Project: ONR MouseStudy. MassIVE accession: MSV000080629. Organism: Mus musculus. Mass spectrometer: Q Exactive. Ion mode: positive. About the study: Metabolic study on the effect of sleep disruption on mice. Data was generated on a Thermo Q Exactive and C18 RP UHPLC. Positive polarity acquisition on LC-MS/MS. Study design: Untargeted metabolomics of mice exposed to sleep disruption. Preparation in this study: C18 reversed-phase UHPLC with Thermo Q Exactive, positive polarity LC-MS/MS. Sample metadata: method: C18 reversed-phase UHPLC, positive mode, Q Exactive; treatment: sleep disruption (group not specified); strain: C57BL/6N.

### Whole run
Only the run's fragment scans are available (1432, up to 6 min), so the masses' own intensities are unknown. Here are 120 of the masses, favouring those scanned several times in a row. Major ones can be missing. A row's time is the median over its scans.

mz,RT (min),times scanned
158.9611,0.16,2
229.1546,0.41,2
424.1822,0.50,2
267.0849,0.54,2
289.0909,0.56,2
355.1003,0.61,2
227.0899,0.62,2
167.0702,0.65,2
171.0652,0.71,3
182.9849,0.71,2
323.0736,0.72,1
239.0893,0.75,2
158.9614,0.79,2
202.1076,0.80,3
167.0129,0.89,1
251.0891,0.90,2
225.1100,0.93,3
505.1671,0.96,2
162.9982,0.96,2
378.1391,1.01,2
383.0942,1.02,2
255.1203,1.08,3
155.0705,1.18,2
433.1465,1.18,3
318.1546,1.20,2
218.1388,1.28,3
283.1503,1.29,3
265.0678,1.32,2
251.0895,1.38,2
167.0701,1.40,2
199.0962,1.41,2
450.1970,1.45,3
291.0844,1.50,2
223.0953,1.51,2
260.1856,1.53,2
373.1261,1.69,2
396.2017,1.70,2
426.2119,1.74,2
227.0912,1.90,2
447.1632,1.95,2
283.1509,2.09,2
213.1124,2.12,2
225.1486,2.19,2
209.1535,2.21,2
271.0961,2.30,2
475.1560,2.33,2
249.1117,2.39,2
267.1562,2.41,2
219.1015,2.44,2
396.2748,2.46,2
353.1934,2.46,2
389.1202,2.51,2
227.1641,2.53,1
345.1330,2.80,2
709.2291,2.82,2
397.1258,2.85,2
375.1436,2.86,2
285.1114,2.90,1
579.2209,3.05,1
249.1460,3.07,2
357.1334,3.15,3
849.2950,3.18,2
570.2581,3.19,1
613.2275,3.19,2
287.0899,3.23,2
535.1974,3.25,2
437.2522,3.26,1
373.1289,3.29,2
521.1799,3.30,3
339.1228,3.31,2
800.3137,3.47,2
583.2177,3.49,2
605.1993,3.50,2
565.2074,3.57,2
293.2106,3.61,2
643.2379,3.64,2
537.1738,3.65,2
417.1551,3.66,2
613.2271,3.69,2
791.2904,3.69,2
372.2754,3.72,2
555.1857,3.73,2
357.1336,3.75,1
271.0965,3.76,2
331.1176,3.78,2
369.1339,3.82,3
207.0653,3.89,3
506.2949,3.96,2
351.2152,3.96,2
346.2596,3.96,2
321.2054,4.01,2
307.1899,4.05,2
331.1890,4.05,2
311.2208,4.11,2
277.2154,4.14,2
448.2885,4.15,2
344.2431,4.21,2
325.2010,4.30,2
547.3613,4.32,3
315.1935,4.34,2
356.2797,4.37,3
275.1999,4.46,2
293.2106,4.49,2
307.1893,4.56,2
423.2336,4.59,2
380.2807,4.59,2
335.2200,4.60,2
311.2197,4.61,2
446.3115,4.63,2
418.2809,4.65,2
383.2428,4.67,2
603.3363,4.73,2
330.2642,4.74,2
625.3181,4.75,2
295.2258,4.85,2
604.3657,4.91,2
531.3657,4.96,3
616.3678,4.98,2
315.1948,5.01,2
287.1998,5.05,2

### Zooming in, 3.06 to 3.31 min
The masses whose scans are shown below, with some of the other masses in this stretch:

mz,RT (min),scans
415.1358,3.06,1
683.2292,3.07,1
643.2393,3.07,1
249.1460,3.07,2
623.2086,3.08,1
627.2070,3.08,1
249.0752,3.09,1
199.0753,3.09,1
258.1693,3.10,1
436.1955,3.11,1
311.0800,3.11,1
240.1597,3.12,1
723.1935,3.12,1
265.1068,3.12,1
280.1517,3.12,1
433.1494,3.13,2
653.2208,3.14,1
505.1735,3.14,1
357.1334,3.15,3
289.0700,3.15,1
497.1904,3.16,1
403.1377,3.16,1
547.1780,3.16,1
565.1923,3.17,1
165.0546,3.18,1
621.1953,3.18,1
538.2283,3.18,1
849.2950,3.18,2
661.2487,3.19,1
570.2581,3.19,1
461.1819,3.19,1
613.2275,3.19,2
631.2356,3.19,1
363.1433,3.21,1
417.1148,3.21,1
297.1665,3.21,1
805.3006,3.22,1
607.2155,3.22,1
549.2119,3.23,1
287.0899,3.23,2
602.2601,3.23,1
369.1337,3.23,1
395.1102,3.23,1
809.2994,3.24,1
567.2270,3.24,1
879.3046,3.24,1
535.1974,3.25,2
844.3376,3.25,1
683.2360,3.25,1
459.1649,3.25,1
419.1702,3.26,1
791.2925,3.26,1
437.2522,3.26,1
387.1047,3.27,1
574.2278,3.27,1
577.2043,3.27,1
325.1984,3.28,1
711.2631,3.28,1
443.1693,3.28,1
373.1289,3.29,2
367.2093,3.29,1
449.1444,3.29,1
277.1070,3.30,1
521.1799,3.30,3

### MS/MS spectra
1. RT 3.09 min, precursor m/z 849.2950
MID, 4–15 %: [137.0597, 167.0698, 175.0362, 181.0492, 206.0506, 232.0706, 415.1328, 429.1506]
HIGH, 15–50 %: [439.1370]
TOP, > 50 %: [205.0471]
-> Ion C42H50NaO17+, likely [M+Na]+ of C42H50O17; structure open. A better scan would help confirm this. (p = 0.80).
Assigned peaks:
  m/z 415.1328 C29H19O3+
  m/z 205.0471 C9H10NaO4+
  m/z 181.0492 C9H9O4+
  m/z 175.0362 C8H8NaO3+
  m/z 167.0698 C9H11O3+
  m/z 137.0597 C8H9O2+

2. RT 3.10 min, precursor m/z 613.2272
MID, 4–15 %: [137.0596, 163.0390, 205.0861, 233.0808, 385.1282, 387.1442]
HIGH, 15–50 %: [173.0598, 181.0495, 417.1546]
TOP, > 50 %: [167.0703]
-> Ion formula probably C32H37O12+. (p = 0.82). Class: Furanoid lignans.
Assigned peaks:
  m/z 417.1546 C22H25O8+
  m/z 387.1442 C21H23O7+
  m/z 385.1282 C21H21O7+
  m/z 233.0808 C13H13O4+
  m/z 205.0861 C12H13O3+
  m/z 181.0495 C9H9O4+
  m/z 173.0598 C11H9O2+
  m/z 167.0703 C9H11O3+
  m/z 163.0390 C9H7O3+
  m/z 137.0596 C8H9O2+

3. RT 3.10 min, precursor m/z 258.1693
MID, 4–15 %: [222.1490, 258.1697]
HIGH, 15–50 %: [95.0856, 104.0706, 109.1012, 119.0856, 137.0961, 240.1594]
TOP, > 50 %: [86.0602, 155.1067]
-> Ion C13H24NO4+, likely [M+H]+ of C13H23NO4; structure open. (p = 0.89).
Assigned peaks:
  m/z 258.1697 precursor
  m/z 240.1594 C13H22NO3+ (loss of H2O)
  m/z 222.1490 C13H20NO2+ (loss of 2 H2O)
  m/z 155.1067 C9H15O2+
  m/z 137.0961 C9H13O+
  m/z 119.0856 C9H11+
  m/z 109.1012 C8H13+
  m/z 104.0706 C4H10NO2+
  m/z 95.0856 C7H11+
  m/z 86.0602 C4H8NO+

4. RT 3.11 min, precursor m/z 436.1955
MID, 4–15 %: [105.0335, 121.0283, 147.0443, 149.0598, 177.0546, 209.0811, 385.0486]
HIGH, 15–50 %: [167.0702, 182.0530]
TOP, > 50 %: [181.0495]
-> Ion C22H30NO8+, likely [M+NH4]+ of C22H26O8; structure open. (p = 0.99).
Assigned peaks:
  m/z 209.0811 C11H13O4+
  m/z 181.0495 C9H9O4+
  m/z 177.0546 C10H9O3+
  m/z 167.0702 C9H11O3+
  m/z 149.0598 C9H9O2+
  m/z 147.0443 C9H7O2+
  m/z 121.0283 C7H5O2+
  m/z 105.0335 C7H5O+

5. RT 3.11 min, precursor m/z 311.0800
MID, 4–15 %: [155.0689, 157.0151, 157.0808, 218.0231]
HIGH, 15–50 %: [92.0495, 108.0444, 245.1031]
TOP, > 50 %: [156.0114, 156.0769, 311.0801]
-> Level 2: Sulfadimethoxine | C12H14N4O4S | [M+H]+ | COc1cc(NS(=O)(=O)c2ccc(N)cc2)nc(OC)n1 The spectrum does not separate it from Sulfadoxine (COc1ncnc(NS(=O)(=O)c2ccc(N)cc2)c1OC).
Assigned peaks:
  m/z 311.0801 precursor
  m/z 245.1031 C12H13N4O2+ (loss of H2O2S)
  m/z 218.0231 C6H8N3O4S+ (loss of C6H7N)
  m/z 156.0769 C6H10N3O2+
  m/z 156.0114 C6H6NO2S+
  m/z 108.0444 C6H6NO+
  m/z 92.0495 C6H6N+

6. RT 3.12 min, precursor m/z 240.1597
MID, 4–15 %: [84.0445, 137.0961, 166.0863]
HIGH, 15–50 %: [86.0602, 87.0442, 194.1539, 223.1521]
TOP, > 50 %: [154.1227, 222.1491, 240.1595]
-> Elutes with scan 3, and the two masses fit one molecule, C13H23NO4, as [M+H]+ there and [M+H-H2O]+ here. So this ion is probably C13H22NO3+.
Assigned peaks:
  m/z 240.1595 precursor
  m/z 222.1491 C13H20NO2+ (loss of H2O)
  m/z 194.1539 C12H20NO+ (loss of CH2O2)
  m/z 166.0863 C9H12NO2+ (loss of C4H10O)
  m/z 154.1227 C9H16NO+ (loss of C4H6O2)
  m/z 137.0961 C9H13O+
  m/z 87.0442 C4H7O2+
  m/z 86.0602 C4H8NO+
  m/z 84.0445 C4H6NO+

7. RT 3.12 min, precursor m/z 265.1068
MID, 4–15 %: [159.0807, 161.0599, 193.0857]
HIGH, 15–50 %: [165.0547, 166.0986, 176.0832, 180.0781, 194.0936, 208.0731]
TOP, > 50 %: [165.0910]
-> Ion formula C14H17O5+; adduct and structure open. (p = 0.93).
Assigned peaks:
  m/z 208.0731 C11H12O4+•
  m/z 194.0936 C11H14O3+•
  m/z 193.0857 C11H13O3+ (loss of C3H4O2)
  m/z 180.0781 C10H12O3+•
  m/z 176.0832 C11H12O2+•
  m/z 166.0986 C10H14O2+•
  m/z 165.0910 C10H13O2+
  m/z 165.0547 C9H9O3+
  m/z 161.0599 C10H9O2+
  m/z 159.0807 C11H11O+

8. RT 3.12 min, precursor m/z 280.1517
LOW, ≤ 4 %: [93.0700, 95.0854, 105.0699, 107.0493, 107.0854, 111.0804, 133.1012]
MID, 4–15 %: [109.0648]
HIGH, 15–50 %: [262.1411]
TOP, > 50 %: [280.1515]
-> Appears at about the same time as scan 3, and together they fit one molecule, C13H23NO4, as [M+H]+ there and [M+Na]+ here. So this ion is probably C13H23NNaO4+.
Assigned peaks:
  m/z 280.1515 precursor
  m/z 262.1411 C13H21NNaO3+ (loss of H2O)
  m/z 133.1012 C10H13+
  m/z 111.0804 C7H11O+
  m/z 109.0648 C7H9O+
  m/z 107.0854 C8H11+
  m/z 107.0493 C7H7O+
  m/z 105.0699 C8H9+
  m/z 95.0854 C7H11+
  m/z 93.0700 C7H9+

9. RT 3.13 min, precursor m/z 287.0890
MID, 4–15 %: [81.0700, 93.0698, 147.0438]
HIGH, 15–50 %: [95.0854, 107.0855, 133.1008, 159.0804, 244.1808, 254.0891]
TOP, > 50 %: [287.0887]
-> Ion formula probably C14H16NaO5+. (p = 0.58).
Assigned peaks:
  m/z 287.0887 precursor
  m/z 159.0804 C11H11O+
  m/z 147.0438 C9H7O2+
  m/z 133.1008 C10H13+
  m/z 107.0855 C8H11+
  m/z 95.0854 C7H11+
  m/z 93.0698 C7H9+
  m/z 81.0700 C6H9+

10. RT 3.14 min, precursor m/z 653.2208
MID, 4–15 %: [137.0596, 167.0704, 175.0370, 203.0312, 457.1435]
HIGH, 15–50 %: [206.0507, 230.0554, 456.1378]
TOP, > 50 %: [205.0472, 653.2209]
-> Ion C32H38NaO13+, likely [M+Na]+ of C32H38O13; structure open. (p = 0.93).
Assigned peaks:
  m/z 653.2209 precursor
  m/z 456.1378 C22H25NaO9+•
  m/z 230.0554 C11H11NaO4+•
  m/z 205.0472 C9H10NaO4+
  m/z 203.0312 C9H8NaO4+
  m/z 175.0370 C8H8NaO3+
  m/z 167.0704 C9H11O3+
  m/z 137.0596 C8H9O2+

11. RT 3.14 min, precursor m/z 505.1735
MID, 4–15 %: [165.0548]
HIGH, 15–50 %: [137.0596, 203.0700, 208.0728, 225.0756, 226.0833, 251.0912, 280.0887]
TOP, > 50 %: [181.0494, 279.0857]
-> Ion formula probably C25H29O11+. (p = 0.82).
Assigned peaks:
  m/z 279.0857 C14H15O6+
  m/z 251.0912 C13H15O5+
  m/z 226.0833 C11H14O5+•
  m/z 225.0756 C11H13O5+
  m/z 208.0728 C11H12O4+•
  m/z 203.0700 C12H11O3+
  m/z 181.0494 C9H9O4+
  m/z 165.0548 C9H9O3+
  m/z 137.0596 C8H9O2+

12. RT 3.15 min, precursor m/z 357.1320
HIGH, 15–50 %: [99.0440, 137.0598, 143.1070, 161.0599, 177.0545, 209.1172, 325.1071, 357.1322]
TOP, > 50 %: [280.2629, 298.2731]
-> Ion formula probably C20H21O6+. A better scan would help confirm this. (p = 0.88).
Assigned peaks:
  m/z 357.1322 precursor
  m/z 325.1071 C19H17O5+ (loss of CH4O)
  m/z 209.1172 C12H17O3+
  m/z 177.0545 C10H9O3+
  m/z 161.0599 C10H9O2+
  m/z 143.1070 C8H15O2+
  m/z 137.0598 C8H9O2+
  m/z 99.0440 C5H7O2+

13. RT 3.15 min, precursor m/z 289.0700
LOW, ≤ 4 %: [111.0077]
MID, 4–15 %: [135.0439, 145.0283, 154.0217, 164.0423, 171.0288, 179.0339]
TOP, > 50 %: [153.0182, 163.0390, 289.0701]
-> C15H12O6, seen as [M+H]+. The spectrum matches Eriodictyol, C1(c2ccc(O)c(O)c2)CC(=O)c2c(O)cc(O)cc2O1 (MSI level 2). Ambiguous: 3-(3,4-Dihydroxyphenyl)-1-(2,4,6-trihydroxyphenyl)prop-2-en-1-one (O=C(C=Cc1ccc(O)c(O)c1)c1c(O)cc(O)cc1O) fits too.
Assigned peaks:
  m/z 289.0701 precursor
  m/z 179.0339 C9H7O4+
  m/z 171.0288 C7H7O5+
  m/z 163.0390 C9H7O3+
  m/z 153.0182 C7H5O4+
  m/z 145.0283 C9H5O2+
  m/z 135.0439 C8H7O2+
  m/z 111.0077 C5H3O3+

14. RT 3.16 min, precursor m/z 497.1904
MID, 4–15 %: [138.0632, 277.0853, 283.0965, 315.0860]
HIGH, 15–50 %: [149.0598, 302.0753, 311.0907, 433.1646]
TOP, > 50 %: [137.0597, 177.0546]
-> Formula candidates: C26H29N2O8+, score 0.35.

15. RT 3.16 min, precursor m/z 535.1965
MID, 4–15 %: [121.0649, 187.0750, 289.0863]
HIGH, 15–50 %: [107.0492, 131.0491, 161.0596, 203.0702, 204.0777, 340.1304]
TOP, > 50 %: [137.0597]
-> Ion C30H31O9+, likely [M+H]+ of C30H30O9; structure open. (p = 0.74).
Assigned peaks:
  m/z 340.1304 C20H20O5+•
  m/z 289.0863 C19H13O3+
  m/z 204.0777 C12H12O3+•
  m/z 203.0702 C12H11O3+
  m/z 187.0750 C12H11O2+
  m/z 161.0596 C10H9O2+
  m/z 137.0597 C8H9O2+
  m/z 131.0491 C9H7O+
  m/z 121.0649 C8H9O+
  m/z 107.0492 C7H7O+
Possible structures for C30H30O9 [M+H]+ (probability):
  COc1cc(C2Oc3c(OC)cc(C4Oc5c(OC)cc(C=CC=O)cc5C4CO)cc3C2CO)ccc1O: 8%
  COc1cc(C=C(CO)Oc2ccc(C3Oc4c(OC)cc(C=CC=O)cc4C3CO)cc2OC)ccc1O (in silico): 6%
  COC(=O)C=Cc1ccc(OC(CO)C(Oc2ccc(C=CC(=O)OC)cc2)c2ccc(O)c(OC)c2)cc1: 3%
  none of these: 83%

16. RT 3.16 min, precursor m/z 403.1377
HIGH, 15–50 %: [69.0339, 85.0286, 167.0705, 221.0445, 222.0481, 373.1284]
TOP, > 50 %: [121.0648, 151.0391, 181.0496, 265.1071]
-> Ion C21H23O8+, likely [M+H]+ of C21H22O8; structure open. (p = 0.96).
Assigned peaks:
  m/z 373.1284 C20H21O7+ (loss of CH2O)
  m/z 265.1071 C14H17O5+
  m/z 221.0445 C11H9O5+
  m/z 181.0496 C9H9O4+
  m/z 167.0705 C9H11O3+
  m/z 151.0391 C8H7O3+
  m/z 121.0648 C8H9O+
  m/z 85.0286 C4H5O2+
  m/z 69.0339 C4H5O+

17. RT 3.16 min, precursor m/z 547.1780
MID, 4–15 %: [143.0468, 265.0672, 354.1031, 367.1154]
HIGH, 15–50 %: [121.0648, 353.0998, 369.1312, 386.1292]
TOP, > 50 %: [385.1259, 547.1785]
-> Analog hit: a known compound | COC(=O)C1=COC(OC2OC(CO)C(O)C(O)C2O)C(=CCOC(=O)C=Cc2ccccc2)C1CC(=O)OCCc1ccc(O)cc1 | [M+Na]+ | delta -146.0368 | -C9H6O2. Formula C25H32O12, [M+Na]+. The formula is firmer than the structure.
Assigned peaks:
  m/z 547.1785 precursor
  m/z 385.1259 C19H22NaO7+
  m/z 369.1312 C19H22NaO6+
  m/z 367.1154 C19H20NaO6+
  m/z 353.0998 C18H18NaO6+
  m/z 265.0672 C11H14NaO6+
  m/z 143.0468 C8H8NaO+
  m/z 121.0648 C8H9O+

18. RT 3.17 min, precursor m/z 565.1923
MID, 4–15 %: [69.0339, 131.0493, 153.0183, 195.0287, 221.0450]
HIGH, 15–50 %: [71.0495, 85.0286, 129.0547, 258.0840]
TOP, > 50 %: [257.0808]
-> [M+H]+ of C27H32O13; a weak lead is CC1OC(OCC2OC(Oc3cc(O)c4c(c3)OC(c3ccccc3)CC4=O)C(O)C(O)C2O)C(O)C(O)C1O or something close to it. (p = 0.53). Class: Flavonoids.
Assigned peaks:
  m/z 257.0808 C15H13O4+
  m/z 221.0450 C11H9O5+
  m/z 195.0287 C9H7O5+
  m/z 153.0183 C7H5O4+
  m/z 131.0493 C9H7O+
  m/z 129.0547 C6H9O3+
  m/z 85.0286 C4H5O2+
  m/z 71.0495 C4H7O+
  m/z 69.0339 C4H5O+
Possible structures for C27H32O13 [M+H]+ (probability):
  CC1OC(OCC2OC(Oc3cc(O)c4c(c3)OC(c3ccccc3)CC4=O)C(O)C(O)C2O)C(O)C(O)C1O: 33%
  Pinocembrin 7-rhamnosylglucoside, CC1OC(OC2C(Oc3cc(O)c4c(c3)OC(c3ccccc3)CC4=O)OC(CO)C(O)C2O)C(O)C(O)C1O: 11%
  none of these: 56%

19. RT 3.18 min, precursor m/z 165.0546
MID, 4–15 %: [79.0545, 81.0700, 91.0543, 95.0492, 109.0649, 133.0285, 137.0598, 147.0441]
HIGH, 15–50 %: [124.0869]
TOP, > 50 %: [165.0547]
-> Ion formula C9H9O3+; adduct and structure open. Possibly formed in the source. (p = 1.00).
Assigned peaks:
  m/z 165.0547 precursor
  m/z 147.0441 C9H7O2+ (loss of H2O)
  m/z 137.0598 C8H9O2+ (loss of CO)
  m/z 133.0285 C8H5O2+ (loss of CH4O)
  m/z 109.0649 C7H9O+ (loss of C2O2)
  m/z 95.0492 C6H7O+ (loss of C3H2O2)
  m/z 91.0543 C7H7+ (loss of C2H2O3)
  m/z 81.0700 C6H9+ (loss of C3O3)
  m/z 79.0545 C6H7+ (loss of C3H2O3)

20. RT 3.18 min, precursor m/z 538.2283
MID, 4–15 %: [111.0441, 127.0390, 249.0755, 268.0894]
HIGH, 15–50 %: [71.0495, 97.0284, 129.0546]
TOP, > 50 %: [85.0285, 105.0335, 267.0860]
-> Ion C26H36NO11+, likely [M+NH4]+ of C26H32O11; structure open. (p = 0.99).
Assigned peaks:
  m/z 267.0860 C13H15O6+
  m/z 249.0755 C13H13O5+
  m/z 129.0546 C6H9O3+
  m/z 127.0390 C6H7O3+
  m/z 111.0441 C6H7O2+
  m/z 105.0335 C7H5O+
  m/z 97.0284 C5H5O2+
  m/z 85.0285 C4H5O2+
  m/z 71.0495 C4H7O+

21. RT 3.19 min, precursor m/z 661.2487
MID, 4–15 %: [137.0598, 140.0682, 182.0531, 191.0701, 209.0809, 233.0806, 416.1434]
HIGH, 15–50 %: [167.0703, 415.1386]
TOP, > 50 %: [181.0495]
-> Ion C33H41O14+, likely [M+H]+ of C33H40O14; structure open. (p = 0.98). Class: Furanoid lignans.
Assigned peaks:
  m/z 415.1386 C22H23O8+
  m/z 233.0806 C13H13O4+
  m/z 209.0809 C11H13O4+
  m/z 191.0701 C11H11O3+
  m/z 181.0495 C9H9O4+
  m/z 167.0703 C9H11O3+
  m/z 137.0598 C8H9O2+

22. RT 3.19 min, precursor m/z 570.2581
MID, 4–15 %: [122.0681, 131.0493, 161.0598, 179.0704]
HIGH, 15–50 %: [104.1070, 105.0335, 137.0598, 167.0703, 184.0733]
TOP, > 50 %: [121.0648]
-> Low-mass fragments fit 121.0648 C8H9O+, 104.1070 C5H14NO+. Commonly read as 104.1070 (choline), though other structures fit.

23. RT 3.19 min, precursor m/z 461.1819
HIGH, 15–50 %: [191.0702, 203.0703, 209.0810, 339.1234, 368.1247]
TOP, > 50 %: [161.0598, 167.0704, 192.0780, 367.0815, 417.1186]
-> Ion C24H29O9+, likely [M+H]+ of C24H28O9; structure open. A better scan would help confirm this. (p = 0.76).
Assigned peaks:
  m/z 417.1186 C21H21O9+ (loss of C3H8)
  m/z 368.1247 C21H20O6+•
  m/z 339.1234 C20H19O5+
  m/z 209.0810 C11H13O4+
  m/z 203.0703 C12H11O3+
  m/z 192.0780 C11H12O3+•
  m/z 191.0702 C11H11O3+
  m/z 167.0704 C9H11O3+
  m/z 161.0598 C10H9O2+

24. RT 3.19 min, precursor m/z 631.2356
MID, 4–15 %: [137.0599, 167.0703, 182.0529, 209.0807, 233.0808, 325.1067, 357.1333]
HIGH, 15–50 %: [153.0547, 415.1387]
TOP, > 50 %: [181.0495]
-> [M+H]+ of C32H38O13; a weak lead is COc1cc(C(O)C(CO)Oc2c(OC)cc(C3OCC(C(=O)c4cc(OC)c(O)c(OC)c4)C3CO)cc2OC)ccc1O or something close to it. (p = 0.50).
Assigned peaks:
  m/z 415.1387 C22H23O8+
  m/z 357.1333 C20H21O6+
  m/z 325.1067 C19H17O5+
  m/z 233.0808 C13H13O4+
  m/z 209.0807 C11H13O4+
  m/z 181.0495 C9H9O4+
  m/z 167.0703 C9H11O3+
  m/z 153.0547 C8H9O3+
  m/z 137.0599 C8H9O2+
Possible structures for C32H38O13 [M+H]+ (probability):
  COc1cc(C(O)C(CO)Oc2c(OC)cc(C3OCC(C(=O)c4cc(OC)c(O)c(OC)c4)C3CO)cc2OC)ccc1O: 25%
  none of these: 75%

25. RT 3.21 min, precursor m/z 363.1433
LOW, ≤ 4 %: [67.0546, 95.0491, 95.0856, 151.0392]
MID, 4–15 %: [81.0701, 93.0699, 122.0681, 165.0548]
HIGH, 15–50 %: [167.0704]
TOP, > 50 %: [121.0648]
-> [M+H]+ of C19H22O7; a weak lead is COC(=O)C1=COC(C)C(C=O)C1CC(=O)OCCc1ccc(O)cc1 or something close to it. (p = 0.51).
Assigned peaks:
  m/z 167.0704 C9H11O3+
  m/z 165.0548 C9H9O3+
  m/z 121.0648 C8H9O+
  m/z 93.0699 C7H9+
  m/z 81.0701 C6H9+

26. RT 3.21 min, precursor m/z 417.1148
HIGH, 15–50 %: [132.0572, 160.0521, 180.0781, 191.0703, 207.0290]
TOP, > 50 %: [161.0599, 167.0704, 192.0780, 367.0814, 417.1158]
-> [M+H]+ of C21H20O9; a weak lead is Cleomiscosin C, COc1cc(C2Oc3c(OC)cc4ccc(=O)oc4c3OC2CO)cc(OC)c1O or something close to it. (p = 0.52). Class: Coumarinolignans.
Assigned peaks:
  m/z 417.1158 precursor
  m/z 367.0814 C20H15O7+
  m/z 207.0290 C10H7O5+
  m/z 192.0780 C11H12O3+•
  m/z 191.0703 C11H11O3+
  m/z 180.0781 C10H12O3+•
  m/z 167.0704 C9H11O3+
  m/z 161.0599 C10H9O2+
  m/z 160.0521 C10H8O2+•
  m/z 132.0572 C9H8O+•
Possible structures for C21H20O9 [M+H]+ (probability):
  Cleomiscosin C, COc1cc(C2Oc3c(OC)cc4ccc(=O)oc4c3OC2CO)cc(OC)c1O: 23%
  Clemiscosin D, COc1cc(C2Oc3c(c(OC)cc4ccc(=O)oc34)OC2CO)cc(OC)c1O: 10%
  Aleuritin, COc1cc(C2Oc3c(OC)cc4oc(=O)ccc4c3OC2CO)cc(OC)c1O: 4%
  none of these: 63%

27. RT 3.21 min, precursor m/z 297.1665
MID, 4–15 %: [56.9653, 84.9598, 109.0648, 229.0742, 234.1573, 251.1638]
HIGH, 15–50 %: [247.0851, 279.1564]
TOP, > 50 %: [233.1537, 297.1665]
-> Ion formula probably C14H26NaO5+. A better scan would help confirm this.

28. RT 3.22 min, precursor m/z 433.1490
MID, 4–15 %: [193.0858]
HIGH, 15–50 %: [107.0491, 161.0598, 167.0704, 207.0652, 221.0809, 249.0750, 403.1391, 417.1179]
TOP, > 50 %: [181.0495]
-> Ion formula C22H25O9+; adduct and structure open. (p = 0.97).
Assigned peaks:
  m/z 417.1179 C21H21O9+ (loss of CH4)
  m/z 403.1391 C21H23O8+ (loss of CH2O)
  m/z 249.0750 C13H13O5+
  m/z 221.0809 C12H13O4+
  m/z 207.0652 C11H11O4+
  m/z 193.0858 C11H13O3+
  m/z 181.0495 C9H9O4+
  m/z 167.0704 C9H11O3+
  m/z 161.0598 C10H9O2+
  m/z 107.0491 C7H7O+

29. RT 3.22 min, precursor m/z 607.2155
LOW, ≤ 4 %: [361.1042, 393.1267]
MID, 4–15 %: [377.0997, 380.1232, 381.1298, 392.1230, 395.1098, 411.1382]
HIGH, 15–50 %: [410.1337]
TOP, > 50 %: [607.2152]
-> Ion C31H36NaO11+, likely [M+Na]+ of C31H36O11; structure open. (p = 0.95).
Assigned peaks:
  m/z 607.2152 precursor
  m/z 410.1337 C21H23NaO7+•
  m/z 395.1098 C20H20NaO7+
  m/z 392.1230 C21H21NaO6+•
  m/z 381.1298 C20H22NaO6+
  m/z 380.1232 C20H21NaO6+•
  m/z 377.0997 C20H18NaO6+
  m/z 361.1042 C20H18NaO5+
Possible structures for C31H36O11 [M+Na]+ (probability):
  buddlenol B, COc1cc(C(O)C(CO)Oc2c(OC)cc(C3Oc4c(OC)cc(C=CCO)cc4C3CO)cc2OC)ccc1O: 47%
  none of these: 53%

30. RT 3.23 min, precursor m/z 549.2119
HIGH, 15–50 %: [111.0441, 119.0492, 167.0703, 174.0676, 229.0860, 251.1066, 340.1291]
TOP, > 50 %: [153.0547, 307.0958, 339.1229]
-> Ion formula probably C31H33O9+. (p = 0.74).
Assigned peaks:
  m/z 340.1291 C20H20O5+•
  m/z 339.1229 C20H19O5+
  m/z 307.0958 C19H15O4+
  m/z 251.1066 C17H15O2+
  m/z 229.0860 C14H13O3+
  m/z 174.0676 C11H10O2+•
  m/z 167.0703 C9H11O3+
  m/z 153.0547 C8H9O3+
  m/z 119.0492 C8H7O+
  m/z 111.0441 C6H7O2+

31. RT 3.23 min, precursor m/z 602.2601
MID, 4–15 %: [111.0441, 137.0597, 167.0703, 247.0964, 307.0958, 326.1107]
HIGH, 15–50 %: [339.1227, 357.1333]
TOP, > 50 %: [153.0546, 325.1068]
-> Elutes with scan 29, and together they fit one molecule, C31H36O11, as [M+Na]+ there and [M+NH4]+ here. So this ion is probably C31H40NO11+.
Assigned peaks:
  m/z 357.1333 C20H21O6+
  m/z 339.1227 C20H19O5+
  m/z 325.1068 C19H17O5+
  m/z 307.0958 C19H15O4+
  m/z 247.0964 C14H15O4+
  m/z 167.0703 C9H11O3+
  m/z 153.0546 C8H9O3+
  m/z 137.0597 C8H9O2+
  m/z 111.0441 C6H7O2+
Possible structures for C31H36O11 [M+NH4]+ (probability):
  buddlenol B, COc1cc(C(O)C(CO)Oc2c(OC)cc(C3Oc4c(OC)cc(C=CCO)cc4C3CO)cc2OC)ccc1O: 19%
  COC1=CC2(C=C(OC)C1=O)C(CO)C(c1ccc(O)c(OC)c1)OC2C(CO)Oc1ccc(C=CCO)cc1OC: 4%
  Hedyotol C, COc1cc(C(O)C(CO)Oc2c(OC)cc(C3OCC4C(c5ccc(O)c(OC)c5)OCC34)cc2OC)ccc1O: 4%
  none of these: 73%

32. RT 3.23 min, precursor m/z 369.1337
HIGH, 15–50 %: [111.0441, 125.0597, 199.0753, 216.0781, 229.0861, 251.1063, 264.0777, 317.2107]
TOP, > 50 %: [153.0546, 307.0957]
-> Probably not a sample metabolite as such: calcium adduct ion, CaC15H25N2O6+. (p = 0.51)

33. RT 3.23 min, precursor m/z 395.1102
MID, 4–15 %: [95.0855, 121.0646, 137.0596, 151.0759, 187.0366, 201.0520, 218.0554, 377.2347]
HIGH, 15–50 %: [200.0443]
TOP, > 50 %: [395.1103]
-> Ion C20H20NaO7+, likely [M+Na]+ of C20H20O7; structure open. (p = 0.84).
Assigned peaks:
  m/z 395.1103 precursor
  m/z 218.0554 C10H11NaO4+•
  m/z 201.0520 C10H10NaO3+
  m/z 200.0443 C10H9NaO3+•
  m/z 187.0366 C9H8NaO3+
  m/z 151.0759 C9H11O2+
  m/z 137.0596 C8H9O2+
  m/z 121.0646 C8H9O+
  m/z 95.0855 C7H11+

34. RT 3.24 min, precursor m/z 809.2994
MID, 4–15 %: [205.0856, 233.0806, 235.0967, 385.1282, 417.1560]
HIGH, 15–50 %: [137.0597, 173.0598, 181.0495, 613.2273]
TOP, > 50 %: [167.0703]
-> Ion C42H49O16+, likely [M+H]+ of C42H48O16; structure open. (p = 0.93).
Assigned peaks:
  m/z 613.2273 C32H37O12+
  m/z 417.1560 C22H25O8+
  m/z 385.1282 C21H21O7+
  m/z 235.0967 C13H15O4+
  m/z 233.0806 C13H13O4+
  m/z 205.0856 C12H13O3+
  m/z 181.0495 C9H9O4+
  m/z 173.0598 C11H9O2+
  m/z 167.0703 C9H11O3+
  m/z 137.0597 C8H9O2+

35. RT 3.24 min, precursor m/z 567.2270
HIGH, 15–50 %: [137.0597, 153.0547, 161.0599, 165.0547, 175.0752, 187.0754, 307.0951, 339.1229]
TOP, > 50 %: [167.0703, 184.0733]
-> Low-mass fragments fit 153.0547 C8H9O3+.

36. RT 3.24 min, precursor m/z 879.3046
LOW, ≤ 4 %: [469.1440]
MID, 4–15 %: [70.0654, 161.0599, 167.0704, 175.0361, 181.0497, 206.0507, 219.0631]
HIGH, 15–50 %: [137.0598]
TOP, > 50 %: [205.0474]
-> Ion formula probably C43H52NaO18+. (p = 0.66).
Assigned peaks:
  m/z 219.0631 C10H12NaO4+
  m/z 205.0474 C9H10NaO4+
  m/z 181.0497 C9H9O4+
  m/z 175.0361 C8H8NaO3+
  m/z 167.0704 C9H11O3+
  m/z 161.0599 C10H9O2+
  m/z 137.0598 C8H9O2+

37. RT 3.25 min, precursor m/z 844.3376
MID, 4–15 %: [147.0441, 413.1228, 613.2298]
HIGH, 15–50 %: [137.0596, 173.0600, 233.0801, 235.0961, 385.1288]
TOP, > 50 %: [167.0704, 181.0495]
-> Comes out with scan 1, and the two masses fit one molecule, C42H50O17, as [M+Na]+ there and [M+NH4]+ here. So this ion is probably C42H54NO17+.
Assigned peaks:
  m/z 613.2298 C32H37O12+
  m/z 413.1228 C22H21O8+
  m/z 385.1288 C21H21O7+
  m/z 235.0961 C13H15O4+
  m/z 233.0801 C13H13O4+
  m/z 181.0495 C9H9O4+
  m/z 173.0600 C11H9O2+
  m/z 167.0704 C9H11O3+
  m/z 147.0441 C9H7O2+
  m/z 137.0596 C8H9O2+

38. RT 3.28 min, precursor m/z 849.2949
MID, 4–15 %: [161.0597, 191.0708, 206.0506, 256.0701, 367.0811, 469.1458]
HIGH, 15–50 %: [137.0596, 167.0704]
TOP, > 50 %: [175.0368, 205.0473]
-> Ion C42H50NaO17+, likely [M+Na]+ of C42H50O17; structure open. (p = 0.85).
Assigned peaks:
  m/z 469.1458 C23H26NaO9+
  m/z 367.0811 C20H15O7+
  m/z 205.0473 C9H10NaO4+
  m/z 191.0708 C11H11O3+
  m/z 175.0368 C8H8NaO3+
  m/z 167.0704 C9H11O3+
  m/z 161.0597 C10H9O2+
  m/z 137.0596 C8H9O2+

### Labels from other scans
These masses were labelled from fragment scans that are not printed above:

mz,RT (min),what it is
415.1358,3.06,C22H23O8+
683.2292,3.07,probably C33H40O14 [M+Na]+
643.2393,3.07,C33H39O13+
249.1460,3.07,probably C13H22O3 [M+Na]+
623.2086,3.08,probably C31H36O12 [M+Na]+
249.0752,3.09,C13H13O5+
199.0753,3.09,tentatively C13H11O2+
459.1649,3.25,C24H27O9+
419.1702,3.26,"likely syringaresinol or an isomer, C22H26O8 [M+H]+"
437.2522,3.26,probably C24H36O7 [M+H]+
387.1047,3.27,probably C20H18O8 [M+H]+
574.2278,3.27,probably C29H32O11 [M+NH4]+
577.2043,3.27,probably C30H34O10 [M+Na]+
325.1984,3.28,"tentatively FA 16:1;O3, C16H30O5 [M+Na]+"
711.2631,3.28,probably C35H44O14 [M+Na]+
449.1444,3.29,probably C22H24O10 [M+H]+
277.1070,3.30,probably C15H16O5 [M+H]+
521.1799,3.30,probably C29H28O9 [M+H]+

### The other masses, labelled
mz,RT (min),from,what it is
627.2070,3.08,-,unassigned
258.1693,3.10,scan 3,probably C13H23NO4 [M+H]+
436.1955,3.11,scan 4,probably C22H26O8 [M+NH4]+
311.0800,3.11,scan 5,"putatively Sulfadimethoxine or an isomer, C12H14N4O4S [M+H]+, often an added standard"
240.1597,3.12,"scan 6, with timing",probably [M+H-H2O]+ of the molecule that gives 258.1693 (C13H23NO4)
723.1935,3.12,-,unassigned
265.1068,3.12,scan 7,C14H17O5+
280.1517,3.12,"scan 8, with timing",probably [M+Na]+ of the molecule that gives 258.1693 (C13H23NO4)
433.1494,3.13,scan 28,C22H25O9+
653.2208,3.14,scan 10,probably C32H38O13 [M+Na]+
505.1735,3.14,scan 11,tentatively C25H29O11+
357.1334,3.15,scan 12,tentatively C20H21O6+
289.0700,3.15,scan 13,"putatively Eriodictyol or an isomer, C15H12O6 [M+H]+"
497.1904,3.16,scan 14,unassigned
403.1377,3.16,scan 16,probably C21H22O8 [M+H]+
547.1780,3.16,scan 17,probably C25H32O12 [M+Na]+
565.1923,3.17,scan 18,"tentatively CC1OC(OCC2OC(Oc3cc(O)c4c(c3)OC(c3ccccc3)CC4=O)C(O)C(O)C2O)C(O)C(O)C1O or an isomer, C27H32O13 [M+H]+"
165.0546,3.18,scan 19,C9H9O3+
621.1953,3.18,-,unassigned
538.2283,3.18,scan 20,probably C26H32O11 [M+NH4]+
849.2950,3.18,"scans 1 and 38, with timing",probably [M+Na]+ of the molecule that gives 844.3376 (C42H50O17)
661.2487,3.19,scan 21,probably C33H40O14 [M+H]+
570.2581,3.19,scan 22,unassigned
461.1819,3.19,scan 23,probably C24H28O9 [M+H]+
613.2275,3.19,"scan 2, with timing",probably [M+H-H2O]+ of the molecule that gives 631.2356 (C32H38O13)
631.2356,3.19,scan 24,"tentatively COc1cc(C(O)C(CO)Oc2c(OC)cc(C3OCC(C(=O)c4cc(OC)c(O)c(OC)c4)C3CO)cc2OC)ccc1O or an isomer, C32H38O13 [M+H]+"
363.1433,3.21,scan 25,"tentatively COC(=O)C1=COC(C)C(C=O)C1CC(=O)OCCc1ccc(O)cc1 or an isomer, C19H22O7 [M+H]+"
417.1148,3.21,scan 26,"tentatively Cleomiscosin C or an isomer, C21H20O9 [M+H]+"
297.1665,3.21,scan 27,tentatively C14H26NaO5+
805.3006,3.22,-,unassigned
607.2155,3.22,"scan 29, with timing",probably [M+Na]+ of the molecule that gives 602.2601 (C31H36O11)
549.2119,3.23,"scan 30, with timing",probably [M+H-2H2O]+ of the molecule that gives 602.2601 (C31H36O11)
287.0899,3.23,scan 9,tentatively C14H16NaO5+
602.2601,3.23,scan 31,probably C31H36O11 [M+NH4]+
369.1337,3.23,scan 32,probably a calcium adduct ion
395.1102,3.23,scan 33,probably C20H20O7 [M+Na]+
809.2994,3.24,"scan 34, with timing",probably [M+H-H2O]+ of the molecule that gives 844.3376 (C42H50O17)
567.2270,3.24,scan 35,unassigned
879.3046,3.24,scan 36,tentatively C43H52NaO18+
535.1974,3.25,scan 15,probably C30H30O9 [M+H]+
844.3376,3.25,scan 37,probably C42H50O17 [M+NH4]+
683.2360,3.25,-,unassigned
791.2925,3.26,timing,probably [M+H-2H2O]+ of the molecule that gives 844.3376 (C42H50O17)
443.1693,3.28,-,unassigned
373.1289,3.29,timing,probably [M+H]+ of the molecule that gives 395.1102 (C20H20O7)
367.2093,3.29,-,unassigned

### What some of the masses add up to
- At 3.10 min, 3 masses probably come from one molecule, C13H23NO4: 258.1693 [M+H]+, 280.1517 [M+Na]+ and 240.1597 [M+H-H2O]+.
- At 3.19 min, 2 masses probably come from one molecule, tentatively COc1cc(C(O)C(CO)Oc2c(OC)cc(C3OCC(C(=O)c4cc(OC)c(O)c(OC)c4)C3CO)cc2OC)ccc1O or an isomer (C32H38O13): 631.2356 [M+H]+ and 613.2275 [M+H-H2O]+.
- At 3.23 min, 3 masses probably come from one molecule, C31H36O11: 602.2601 [M+NH4]+, 607.2155 [M+Na]+ and 549.2119 [M+H-2H2O]+.
- At 3.23 min, 2 masses probably come from one molecule, C20H20O7: 395.1102 [M+Na]+ and 373.1289 [M+H]+.
- At 3.25 min, 4 masses probably come from one molecule, C42H50O17: 844.3376 [M+NH4]+, 849.2950 [M+Na]+, 809.2994 [M+H-H2O]+ and 791.2925 [M+H-2H2O]+.